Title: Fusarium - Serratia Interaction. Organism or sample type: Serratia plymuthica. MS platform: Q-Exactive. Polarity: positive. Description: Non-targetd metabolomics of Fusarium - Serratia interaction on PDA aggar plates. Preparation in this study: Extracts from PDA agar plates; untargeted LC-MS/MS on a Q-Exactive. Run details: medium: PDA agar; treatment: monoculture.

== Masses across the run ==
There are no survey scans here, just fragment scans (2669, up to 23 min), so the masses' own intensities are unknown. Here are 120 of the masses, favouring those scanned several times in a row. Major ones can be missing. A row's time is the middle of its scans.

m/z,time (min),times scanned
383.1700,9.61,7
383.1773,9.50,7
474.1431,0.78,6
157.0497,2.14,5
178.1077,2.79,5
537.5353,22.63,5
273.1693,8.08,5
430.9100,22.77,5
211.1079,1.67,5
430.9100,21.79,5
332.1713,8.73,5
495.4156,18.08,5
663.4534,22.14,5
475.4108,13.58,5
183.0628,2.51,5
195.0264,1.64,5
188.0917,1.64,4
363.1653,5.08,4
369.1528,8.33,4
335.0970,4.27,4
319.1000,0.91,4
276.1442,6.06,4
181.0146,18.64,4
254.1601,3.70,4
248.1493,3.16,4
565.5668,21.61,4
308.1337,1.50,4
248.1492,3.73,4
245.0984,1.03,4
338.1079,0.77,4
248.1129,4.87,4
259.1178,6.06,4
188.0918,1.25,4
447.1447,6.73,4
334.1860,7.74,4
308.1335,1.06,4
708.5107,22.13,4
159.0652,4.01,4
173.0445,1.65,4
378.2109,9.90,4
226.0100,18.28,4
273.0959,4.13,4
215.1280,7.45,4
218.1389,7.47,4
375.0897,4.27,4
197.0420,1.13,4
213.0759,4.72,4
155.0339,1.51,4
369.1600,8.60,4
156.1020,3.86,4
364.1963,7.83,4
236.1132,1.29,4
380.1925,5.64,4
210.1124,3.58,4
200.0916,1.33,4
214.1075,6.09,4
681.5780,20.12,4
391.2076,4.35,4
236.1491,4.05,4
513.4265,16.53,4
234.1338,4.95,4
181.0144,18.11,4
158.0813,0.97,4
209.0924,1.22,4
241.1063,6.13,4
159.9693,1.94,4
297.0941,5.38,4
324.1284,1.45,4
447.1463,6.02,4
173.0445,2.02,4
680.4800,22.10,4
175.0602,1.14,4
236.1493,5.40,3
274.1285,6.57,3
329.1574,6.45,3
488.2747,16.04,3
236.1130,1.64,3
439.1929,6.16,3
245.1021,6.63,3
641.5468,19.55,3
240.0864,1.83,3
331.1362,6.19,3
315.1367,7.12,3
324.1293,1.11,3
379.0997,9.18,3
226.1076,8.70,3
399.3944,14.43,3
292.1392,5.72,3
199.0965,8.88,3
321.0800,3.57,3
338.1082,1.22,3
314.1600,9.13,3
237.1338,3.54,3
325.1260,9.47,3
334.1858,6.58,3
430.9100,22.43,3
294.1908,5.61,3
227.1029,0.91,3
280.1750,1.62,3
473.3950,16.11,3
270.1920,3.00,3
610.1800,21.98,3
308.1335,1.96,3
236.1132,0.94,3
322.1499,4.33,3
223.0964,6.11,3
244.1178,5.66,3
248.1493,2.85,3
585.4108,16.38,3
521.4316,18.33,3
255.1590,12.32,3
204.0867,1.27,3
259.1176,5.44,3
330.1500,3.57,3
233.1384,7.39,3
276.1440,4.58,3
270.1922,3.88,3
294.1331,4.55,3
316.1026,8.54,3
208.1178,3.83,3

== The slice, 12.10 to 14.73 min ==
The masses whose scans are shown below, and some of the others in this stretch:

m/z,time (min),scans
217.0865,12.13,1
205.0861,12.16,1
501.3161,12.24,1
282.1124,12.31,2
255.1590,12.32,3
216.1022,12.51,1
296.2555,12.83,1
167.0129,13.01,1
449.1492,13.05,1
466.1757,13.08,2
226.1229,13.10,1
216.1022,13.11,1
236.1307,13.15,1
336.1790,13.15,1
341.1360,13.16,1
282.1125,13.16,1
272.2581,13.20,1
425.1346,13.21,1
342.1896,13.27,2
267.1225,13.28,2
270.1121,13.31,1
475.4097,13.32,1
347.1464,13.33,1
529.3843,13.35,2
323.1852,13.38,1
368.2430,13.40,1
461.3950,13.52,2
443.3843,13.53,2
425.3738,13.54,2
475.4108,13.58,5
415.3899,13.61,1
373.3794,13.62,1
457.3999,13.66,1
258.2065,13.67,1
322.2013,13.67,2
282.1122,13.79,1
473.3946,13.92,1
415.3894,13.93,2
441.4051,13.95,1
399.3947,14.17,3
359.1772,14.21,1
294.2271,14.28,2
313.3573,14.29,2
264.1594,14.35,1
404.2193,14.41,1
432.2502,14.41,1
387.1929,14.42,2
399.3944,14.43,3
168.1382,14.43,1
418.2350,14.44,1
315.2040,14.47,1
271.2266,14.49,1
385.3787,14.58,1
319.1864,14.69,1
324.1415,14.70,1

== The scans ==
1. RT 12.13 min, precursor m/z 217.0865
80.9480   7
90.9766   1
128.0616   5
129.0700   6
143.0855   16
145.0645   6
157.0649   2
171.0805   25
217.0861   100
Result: Composition C13H13O3+; not identified further.
Peak formulas, by exact mass:
  128.0616: C10H8+•
  129.0700: C10H9+
  143.0855: C11H11+
  145.0645: C10H9O+
  157.0649: C11H9O+
  171.0805: C12H11O+
  217.0861: C13H13O3+ (precursor)

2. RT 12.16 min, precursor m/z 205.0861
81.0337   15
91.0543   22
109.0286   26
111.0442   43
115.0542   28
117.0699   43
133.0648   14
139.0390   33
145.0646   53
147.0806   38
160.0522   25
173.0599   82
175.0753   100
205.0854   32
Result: Composition C12H13O3+; not identified further.
Peak formulas, by exact mass:
  81.0337: C5H5O+
  91.0543: C7H7+
  109.0286: C6H5O2+
  111.0442: C6H7O2+
  115.0542: C9H7+
  117.0699: C9H9+
  133.0648: C9H9O+
  139.0390: C7H7O3+
  145.0646: C10H9O+
  147.0806: C10H11O+
  160.0522: C10H8O2+•
  173.0599: C11H9O2+
  175.0753: C11H11O2+
  205.0854: C12H13O3+ (precursor)

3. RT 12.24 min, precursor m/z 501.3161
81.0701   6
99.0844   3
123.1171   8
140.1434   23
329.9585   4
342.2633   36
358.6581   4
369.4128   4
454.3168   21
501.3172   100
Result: Fragments with one fitting formula: 140.1434 C9H18N+, 123.1171 C9H15+, 81.0701 C6H9+. Tentative formulas, best first: C25H45N2O8+, score 0.23.

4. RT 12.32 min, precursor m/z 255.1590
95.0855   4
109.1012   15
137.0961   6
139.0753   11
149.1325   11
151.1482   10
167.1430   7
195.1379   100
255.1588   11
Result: Composition C14H23O4+; not identified further.
Peak formulas, by exact mass:
  95.0855: C7H11+
  109.1012: C8H13+
  137.0961: C9H13O+
  139.0753: C8H11O2+
  149.1325: C11H17+
  151.1482: C11H19+
  167.1430: C11H19O+
  195.1379: C12H19O2+
  255.1588: C14H23O4+ (precursor)

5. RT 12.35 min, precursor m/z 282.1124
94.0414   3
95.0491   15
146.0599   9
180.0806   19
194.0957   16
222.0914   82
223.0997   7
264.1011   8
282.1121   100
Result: Ion C17H16NO3+, likely [M+H]+ of C17H15NO3; structure open.
Peak formulas, by exact mass:
  95.0491: C6H7O+
  146.0599: C9H8NO+
  180.0806: C13H10N+
  194.0957: C14H12N+
  222.0914: C15H12NO+
  264.1011: C17H14NO2+
  282.1121: C17H16NO3+ (precursor)

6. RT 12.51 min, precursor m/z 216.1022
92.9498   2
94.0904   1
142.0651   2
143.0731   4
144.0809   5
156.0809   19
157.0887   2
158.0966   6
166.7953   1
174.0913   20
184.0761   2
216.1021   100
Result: Ion C13H14NO2+, likely [M]+ of C13H14NO2; structure open.
Peak formulas, by exact mass:
  142.0651: C10H8N+
  143.0731: C10H9N+•
  144.0809: C10H10N+
  156.0809: C11H10N+
  158.0966: C11H12N+
  174.0913: C11H12NO+
  184.0761: C12H10NO+
  216.1021: C13H14NO2+ (precursor)
Candidates for C13H14NO2 [M]+, with the chance of each:
  COC(=O)C[n+]1ccc(C)c2ccccc21 (in silico) 14%
  COC(=O)C[n+]1c(C)ccc2ccccc21 (in silico) 5%
  something else 81%

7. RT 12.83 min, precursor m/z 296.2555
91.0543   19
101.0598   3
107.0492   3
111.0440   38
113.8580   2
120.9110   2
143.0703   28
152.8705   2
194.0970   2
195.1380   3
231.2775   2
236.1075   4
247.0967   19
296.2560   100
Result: Fragments with one fitting formula: 91.0543 C7H7+.

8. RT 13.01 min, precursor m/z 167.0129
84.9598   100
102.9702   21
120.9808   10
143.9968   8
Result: Reads as inorganic or metal-containing ion.

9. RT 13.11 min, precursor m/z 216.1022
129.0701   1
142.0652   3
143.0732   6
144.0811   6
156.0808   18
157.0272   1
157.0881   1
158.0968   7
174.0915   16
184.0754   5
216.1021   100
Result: Ion C13H14NO2+, likely [M]+ of C13H14NO2; structure open.
Peak formulas, by exact mass:
  129.0701: C10H9+
  142.0652: C10H8N+
  143.0732: C10H9N+•
  144.0811: C10H10N+
  156.0808: C11H10N+
  158.0968: C11H12N+
  174.0915: C11H12NO+
  184.0754: C12H10NO+
  216.1021: C13H14NO2+ (precursor)
Candidates for C13H14NO2 [M]+, with the chance of each:
  COC(=O)C[n+]1ccc(C)c2ccccc21 (in silico) 14%
  COC(=O)C[n+]1c(C)ccc2ccccc21 (in silico) 5%
  something else 81%

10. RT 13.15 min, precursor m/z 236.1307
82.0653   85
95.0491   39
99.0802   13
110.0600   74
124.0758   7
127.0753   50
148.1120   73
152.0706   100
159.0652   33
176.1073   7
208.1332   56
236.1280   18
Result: Ion C13H18NO3+, likely [M+H]+ of C13H17NO3; structure open.
Peak formulas, by exact mass:
  82.0653: C5H8N+
  95.0491: C6H7O+
  99.0802: C6H11O+
  110.0600: C6H8NO+
  124.0758: C7H10NO+
  127.0753: C7H11O2+
  148.1120: C10H14N+
  152.0706: C8H10NO2+
  176.1073: C11H14NO+
  208.1332: C12H18NO2+
  236.1280: C13H18NO3+ (precursor)

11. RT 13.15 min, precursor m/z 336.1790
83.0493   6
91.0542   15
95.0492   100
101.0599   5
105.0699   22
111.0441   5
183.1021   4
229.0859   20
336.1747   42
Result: Fragments with one fitting formula: 105.0699 C8H9+, 95.0492 C6H7O+, 91.0542 C7H7+, 83.0493 C5H7O+. Tentative formulas, best first: C18H26NO5+, score 0.19.

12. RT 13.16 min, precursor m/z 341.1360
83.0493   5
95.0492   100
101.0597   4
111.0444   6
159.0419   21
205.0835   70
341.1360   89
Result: Ion formula probably C18H22NaO5+.
Peak formulas, by exact mass:
  83.0493: C5H7O+
  95.0492: C6H7O+
  101.0597: C5H9O2+
  111.0444: C6H7O2+
  159.0419: C8H8NaO2+
  205.0835: C10H14NaO3+
  341.1360: C18H22NaO5+ (precursor)

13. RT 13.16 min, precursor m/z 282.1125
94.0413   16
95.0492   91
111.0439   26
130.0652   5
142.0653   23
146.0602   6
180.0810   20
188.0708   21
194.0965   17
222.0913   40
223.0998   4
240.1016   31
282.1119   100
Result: Composition C17H16NO3+; not identified further.
Peak formulas, by exact mass:
  94.0413: C6H6O+•
  95.0492: C6H7O+
  111.0439: C6H7O2+
  130.0652: C9H8N+
  142.0653: C10H8N+
  146.0602: C9H8NO+
  180.0810: C13H10N+
  188.0708: C11H10NO2+
  194.0965: C14H12N+
  222.0913: C15H12NO+
  240.1016: C15H14NO2+
  282.1119: C17H16NO3+ (precursor)

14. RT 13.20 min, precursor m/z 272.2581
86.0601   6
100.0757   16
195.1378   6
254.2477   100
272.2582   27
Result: Ion C16H34NO2+, likely [M+H]+ of C16H33NO2; structure open.
Peak formulas, by exact mass:
  86.0601: C4H8NO+
  100.0757: C5H10NO+
  254.2477: C16H32NO+
  272.2582: C16H34NO2+ (precursor)
Candidates for C16H33NO2 [M+H]+, with the chance of each:
  CCCCCCCCCCCCN1CCOC(O)C1 (in silico) 11%
  something else 89%

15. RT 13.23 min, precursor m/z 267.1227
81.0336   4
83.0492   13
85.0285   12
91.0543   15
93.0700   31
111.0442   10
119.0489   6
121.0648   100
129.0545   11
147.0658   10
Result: Composition C14H19O5+; not identified further.
Peak formulas, by exact mass:
  81.0336: C5H5O+
  83.0492: C5H7O+
  85.0285: C4H5O2+
  91.0543: C7H7+
  93.0700: C7H9+
  111.0442: C6H7O2+
  119.0489: C8H7O+
  121.0648: C8H9O+
  129.0545: C6H9O3+
  147.0658: C6H11O4+

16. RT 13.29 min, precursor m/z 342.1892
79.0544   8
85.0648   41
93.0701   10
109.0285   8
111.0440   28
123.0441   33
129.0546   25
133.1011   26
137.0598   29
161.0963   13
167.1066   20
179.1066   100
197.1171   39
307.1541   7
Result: Fragments with one fitting formula: 133.1011 C10H13+, 123.0441 C7H7O2+, 111.0440 C6H7O2+, 109.0285 C6H5O2+, 93.0701 C7H9+, 85.0648 C5H9O+, 79.0544 C6H7+. Tentative formulas, best first: C15H29NNaO6+, score 0.12.

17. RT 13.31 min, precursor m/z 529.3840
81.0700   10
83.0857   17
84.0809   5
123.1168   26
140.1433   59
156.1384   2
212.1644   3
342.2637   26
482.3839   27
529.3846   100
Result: Ion C28H53N2O7+, likely [M+H]+ of C28H52N2O7; structure open.
Peak formulas, by exact mass:
  81.0700: C6H9+
  83.0857: C6H11+
  84.0809: C5H10N+
  123.1168: C9H15+
  140.1433: C9H18N+
  156.1384: C9H18NO+
  212.1644: C12H22NO2+
  342.2637: C19H36NO4+
  529.3846: C28H53N2O7+ (precursor)

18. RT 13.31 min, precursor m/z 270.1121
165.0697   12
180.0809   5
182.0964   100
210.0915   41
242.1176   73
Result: Ion C16H16NO3+, likely [M+H]+ of C16H15NO3; structure open.
Peak formulas, by exact mass:
  165.0697: C13H9+
  180.0809: C13H10N+
  182.0964: C13H12N+
  210.0915: C14H12NO+
  242.1176: C15H16NO2+

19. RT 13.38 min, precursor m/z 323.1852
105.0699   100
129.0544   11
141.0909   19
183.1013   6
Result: Ion C18H27O5+, likely [M+H]+ of C18H26O5; structure open.
Peak formulas, by exact mass:
  105.0699: C8H9+
  129.0544: C6H9O3+
  141.0909: C8H13O2+
  183.1013: C10H15O3+

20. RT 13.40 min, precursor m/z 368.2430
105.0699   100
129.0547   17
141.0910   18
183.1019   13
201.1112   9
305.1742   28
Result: Composition C20H34NO5+; not identified further.
Peak formulas, by exact mass:
  105.0699: C8H9+
  129.0547: C6H9O3+
  141.0910: C8H13O2+
  183.1019: C10H15O3+
  201.1112: C10H17O4+
  305.1742: C18H25O4+

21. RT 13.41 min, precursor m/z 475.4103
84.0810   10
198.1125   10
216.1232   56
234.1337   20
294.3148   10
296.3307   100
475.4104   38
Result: Ion C26H55N2O5+, likely [M+H]+ of C26H54N2O5; structure open. Class: Organooxygen compounds.
Peak formulas, by exact mass:
  84.0810: C5H10N+
  198.1125: C10H16NO3+
  216.1232: C10H18NO4+
  234.1337: C10H20NO5+
  294.3148: C20H40N+
  296.3307: C20H42N+
  475.4104: C26H55N2O5+ (precursor)
Candidates for C26H54N2O5 [M+H]+, with the chance of each:
  CCCCCCCCCCCCCCCCNCCCCNCC(=O)C(O)C(O)C(O)CO (in silico) 18%
  CCCCCCCCCCCCCCCCNCCCCNCC1(O)OCC(O)C(O)C1O (in silico) 4%
  something else 78%

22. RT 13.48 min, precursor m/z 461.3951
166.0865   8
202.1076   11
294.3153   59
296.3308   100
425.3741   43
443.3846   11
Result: Ion formula probably C25H53N2O5+.
Peak formulas, by exact mass:
  166.0865: C9H12NO2+
  202.1076: C9H16NO4+
  294.3153: C20H40N+
  296.3308: C20H42N+
  425.3741: C25H49N2O3+
  443.3846: C25H51N2O4+

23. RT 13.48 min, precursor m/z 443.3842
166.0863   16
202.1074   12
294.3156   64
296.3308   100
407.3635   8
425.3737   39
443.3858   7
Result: Ion C25H51N2O4+, likely [M+H]+ of C25H50N2O4; structure open.
Peak formulas, by exact mass:
  166.0863: C9H12NO2+
  202.1074: C9H16NO4+
  294.3156: C20H40N+
  296.3308: C20H42N+
  407.3635: C25H47N2O2+
  425.3737: C25H49N2O3+
  443.3858: C25H51N2O4+ (precursor)
Candidates for C25H50N2O4 [M+H]+, with the chance of each:
  CCCCCCCCCCCCCCCCNCCCCNC(CCC(=O)O)C(=O)O (in silico) 16%
  something else 84%

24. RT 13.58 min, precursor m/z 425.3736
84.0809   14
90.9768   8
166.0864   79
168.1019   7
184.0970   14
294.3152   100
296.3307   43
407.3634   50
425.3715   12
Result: Comes out with scan 23, and together they fit one molecule, C25H50N2O4, as [M+H]+ there and [M+H-H2O]+ here. The ion is then C25H49N2O3+.
Peak formulas, by exact mass:
  84.0809: C5H10N+
  166.0864: C9H12NO2+
  168.1019: C9H14NO2+
  184.0970: C9H14NO3+
  294.3152: C20H40N+
  296.3307: C20H42N+
  407.3634: C25H47N2O2+
  425.3715: C25H49N2O3+ (precursor)

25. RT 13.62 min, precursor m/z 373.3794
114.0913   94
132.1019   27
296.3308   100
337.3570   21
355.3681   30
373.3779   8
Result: Ion C22H49N2O2+, likely [M+H]+ of C22H48N2O2; structure open. Class: Organonitrogen compounds.
Peak formulas, by exact mass:
  114.0913: C6H12NO+
  132.1019: C6H14NO2+
  296.3308: C20H42N+
  337.3570: C22H45N2+
  355.3681: C22H47N2O+
  373.3779: C22H49N2O2+ (precursor)

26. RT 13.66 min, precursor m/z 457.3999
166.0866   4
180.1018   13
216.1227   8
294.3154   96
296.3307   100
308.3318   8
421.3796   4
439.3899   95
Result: Ion formula probably C26H53N2O4+.
Peak formulas, by exact mass:
  166.0866: C9H12NO2+
  180.1018: C10H14NO2+
  216.1227: C10H18NO4+
  294.3154: C20H40N+
  296.3307: C20H42N+
  308.3318: C21H42N+
  421.3796: C26H49N2O2+
  439.3899: C26H51N2O3+

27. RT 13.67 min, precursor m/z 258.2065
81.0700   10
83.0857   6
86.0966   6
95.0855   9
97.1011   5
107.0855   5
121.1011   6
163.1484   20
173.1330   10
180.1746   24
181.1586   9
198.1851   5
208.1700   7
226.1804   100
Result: Ion C14H28NO3+, likely [M+H]+ of C14H27NO3; structure open. Class: Fatty Acyls.
Peak formulas, by exact mass:
  81.0700: C6H9+
  83.0857: C6H11+
  86.0966: C5H12N+
  95.0855: C7H11+
  97.1011: C7H13+
  107.0855: C8H11+
  121.1011: C9H13+
  163.1484: C12H19+
  173.1330: C13H17+
  180.1746: C12H22N+
  181.1586: C12H21O+
  198.1851: C12H24NO+
  208.1700: C13H22NO+
  226.1804: C13H24NO2+
Candidates for C14H27NO3 [M+H]+, with the chance of each:
  COC(=O)CCCCCCCCCCCC(N)=O (in silico) 9%
  14-amino-14-oxotetradecanoic acid, NC(=O)CCCCCCCCCCCCC(=O)O (in silico) 3%
  something else 88%

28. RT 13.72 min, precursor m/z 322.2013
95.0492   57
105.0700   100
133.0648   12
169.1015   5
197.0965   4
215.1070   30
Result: Ion C18H28NO4+, likely [M+NH4]+ of C18H24O4; structure open. Class: Benzene and substituted derivatives.
Peak formulas, by exact mass:
  95.0492: C6H7O+
  105.0700: C8H9+
  133.0648: C9H9O+
  169.1015: C13H13+

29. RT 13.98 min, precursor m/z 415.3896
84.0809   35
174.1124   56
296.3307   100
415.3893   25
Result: Ion C24H51N2O3+, likely [M+H]+ of C24H50N2O3; structure open.
Peak formulas, by exact mass:
  84.0809: C5H10N+
  174.1124: C8H16NO3+
  296.3307: C20H42N+
  415.3893: C24H51N2O3+ (precursor)

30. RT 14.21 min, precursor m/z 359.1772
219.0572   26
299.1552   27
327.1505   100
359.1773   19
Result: Ion C21H28O3P+, likely [M+H]+ of C21H27O3P; structure open. Class: Benzene and substituted derivatives.
Candidates for C21H27O3P [M+H]+, with the chance of each:
  COC(=O)CCCCCCCP(=O)(c1ccccc1)c1ccccc1 (in silico) 15%
  something else 85%

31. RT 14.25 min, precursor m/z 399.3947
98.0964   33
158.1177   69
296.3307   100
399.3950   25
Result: Ion C24H51N2O2+, likely [M+H]+ of C24H50N2O2; structure open.
Peak formulas, by exact mass:
  98.0964: C6H12N+
  158.1177: C8H16NO2+
  296.3307: C20H42N+
  399.3950: C24H51N2O2+ (precursor)

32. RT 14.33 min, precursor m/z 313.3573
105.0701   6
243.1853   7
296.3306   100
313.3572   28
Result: Composition C20H45N2+; not identified further. Class: Organonitrogen compounds.
Peak formulas, by exact mass:
  296.3306: C20H42N+
  313.3572: C20H45N2+ (precursor)

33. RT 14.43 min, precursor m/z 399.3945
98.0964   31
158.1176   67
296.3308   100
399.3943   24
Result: Ion C24H51N2O2+, likely [M+H]+ of C24H50N2O2; structure open.
Peak formulas, by exact mass:
  98.0964: C6H12N+
  158.1176: C8H16NO2+
  296.3308: C20H42N+
  399.3943: C24H51N2O2+ (precursor)

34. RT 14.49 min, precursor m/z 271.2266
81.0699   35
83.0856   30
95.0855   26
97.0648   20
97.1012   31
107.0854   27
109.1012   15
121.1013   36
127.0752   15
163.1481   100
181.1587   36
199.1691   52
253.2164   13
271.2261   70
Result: Composition C16H31O3+; not identified further. Class: Fatty Acyls.
Peak formulas, by exact mass:
  81.0699: C6H9+
  83.0856: C6H11+
  95.0855: C7H11+
  97.0648: C6H9O+
  97.1012: C7H13+
  107.0854: C8H11+
  109.1012: C8H13+
  121.1013: C9H13+
  127.0752: C7H11O2+
  181.1587: C12H21O+
  199.1691: C12H23O2+
  253.2164: C16H29O2+
  271.2261: C16H31O3+ (precursor)

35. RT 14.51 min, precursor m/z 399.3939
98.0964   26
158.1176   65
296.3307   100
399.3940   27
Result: Ion C24H51N2O2+, likely [M+H]+ of C24H50N2O2; structure open.
Peak formulas, by exact mass:
  98.0964: C6H12N+
  158.1176: C8H16NO2+
  296.3307: C20H42N+
  399.3940: C24H51N2O2+ (precursor)

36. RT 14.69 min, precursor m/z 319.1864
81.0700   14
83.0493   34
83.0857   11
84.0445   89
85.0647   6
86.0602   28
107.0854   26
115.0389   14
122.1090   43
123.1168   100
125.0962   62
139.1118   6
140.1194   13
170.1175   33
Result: Ion C14H27N2O6+, likely [M+NH4]+ of C14H23NO6; structure open. Class: Fatty Acyls. Another ion of the same compound would help confirm this.
Peak formulas, by exact mass:
  81.0700: C6H9+
  83.0493: C5H7O+
  83.0857: C6H11+
  84.0445: C4H6NO+
  85.0647: C5H9O+
  86.0602: C4H8NO+
  107.0854: C8H11+
  115.0389: C5H7O3+
  123.1168: C9H15+
  125.0962: C8H13O+
  139.1118: C9H15O+
  170.1175: C9H16NO2+

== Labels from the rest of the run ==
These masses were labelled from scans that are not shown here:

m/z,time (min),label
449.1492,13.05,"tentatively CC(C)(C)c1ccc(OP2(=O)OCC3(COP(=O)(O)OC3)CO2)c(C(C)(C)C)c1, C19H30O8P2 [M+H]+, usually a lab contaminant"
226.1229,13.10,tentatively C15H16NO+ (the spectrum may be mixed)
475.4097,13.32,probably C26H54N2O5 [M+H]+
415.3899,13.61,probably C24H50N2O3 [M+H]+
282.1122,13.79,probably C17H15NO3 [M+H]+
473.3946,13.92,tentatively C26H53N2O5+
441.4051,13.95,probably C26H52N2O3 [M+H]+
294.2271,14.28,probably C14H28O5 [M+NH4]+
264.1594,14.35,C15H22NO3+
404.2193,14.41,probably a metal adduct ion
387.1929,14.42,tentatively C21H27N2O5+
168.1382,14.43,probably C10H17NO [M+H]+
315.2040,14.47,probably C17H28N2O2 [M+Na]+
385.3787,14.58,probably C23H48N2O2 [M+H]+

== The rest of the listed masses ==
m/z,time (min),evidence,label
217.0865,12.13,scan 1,C13H13O3+
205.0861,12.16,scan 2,C12H13O3+
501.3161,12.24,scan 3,no label
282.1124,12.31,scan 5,probably C17H15NO3 [M+H]+
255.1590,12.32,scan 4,C14H23O4+
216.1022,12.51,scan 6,probably C13H14NO2 [M]+
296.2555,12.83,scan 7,no label
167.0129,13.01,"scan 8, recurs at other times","probably an inorganic or metal-containing ion (perhaps background, or a peak's tail)"
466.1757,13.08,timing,"probably [M+NH4]+ of the molecule that gives 449.1492 (C19H30O8P2), usually a lab contaminant"
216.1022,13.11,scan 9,probably C13H14NO2 [M]+
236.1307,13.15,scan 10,probably C13H17NO3 [M+H]+
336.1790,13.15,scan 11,no label
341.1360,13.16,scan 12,tentatively C18H22NaO5+
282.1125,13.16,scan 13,C17H16NO3+
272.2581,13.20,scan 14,probably C16H33NO2 [M+H]+
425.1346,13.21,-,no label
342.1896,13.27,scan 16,no label
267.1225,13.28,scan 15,C14H19O5+
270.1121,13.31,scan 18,probably C16H15NO3 [M+H]+
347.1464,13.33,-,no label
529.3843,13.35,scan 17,probably C28H52N2O7 [M+H]+
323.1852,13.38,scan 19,probably C18H26O5 [M+H]+
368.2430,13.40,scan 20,C20H34NO5+
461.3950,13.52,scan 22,tentatively C25H53N2O5+
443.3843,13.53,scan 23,probably C25H50N2O4 [M+H]+
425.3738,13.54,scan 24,C25H49N2O3+
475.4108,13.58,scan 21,probably C26H54N2O5 [M+H]+
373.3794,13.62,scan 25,probably C22H48N2O2 [M+H]+
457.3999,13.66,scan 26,tentatively C26H53N2O4+
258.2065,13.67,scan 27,probably C14H27NO3 [M+H]+
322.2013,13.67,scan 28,probably C18H24O4 [M+NH4]+
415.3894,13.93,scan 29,probably C24H50N2O3 [M+H]+
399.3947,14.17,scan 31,probably C24H50N2O2 [M+H]+
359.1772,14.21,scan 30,probably C21H27O3P [M+H]+
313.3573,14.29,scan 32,C20H45N2+
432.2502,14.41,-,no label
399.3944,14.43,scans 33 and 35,probably C24H50N2O2 [M+H]+
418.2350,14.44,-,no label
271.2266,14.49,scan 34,C16H31O3+
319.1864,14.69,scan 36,probably C14H23NO6 [M+NH4]+
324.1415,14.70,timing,probably [M+Na]+ of the molecule that gives 319.1864 (C14H23NO6)

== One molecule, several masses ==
- At 13.05 min, 2 masses probably come from one molecule, tentatively CC(C)(C)c1ccc(OP2(=O)OCC3(COP(=O)(O)OC3)CO2)c(C(C)(C)C)c1 (C19H30O8P2), usually a lab contaminant: 449.1492 [M+H]+ and 466.1757 [M+NH4]+.
- At 14.69 min, 2 masses probably come from one molecule, C14H23NO6: 319.1864 [M+NH4]+ and 324.1415 [M+Na]+.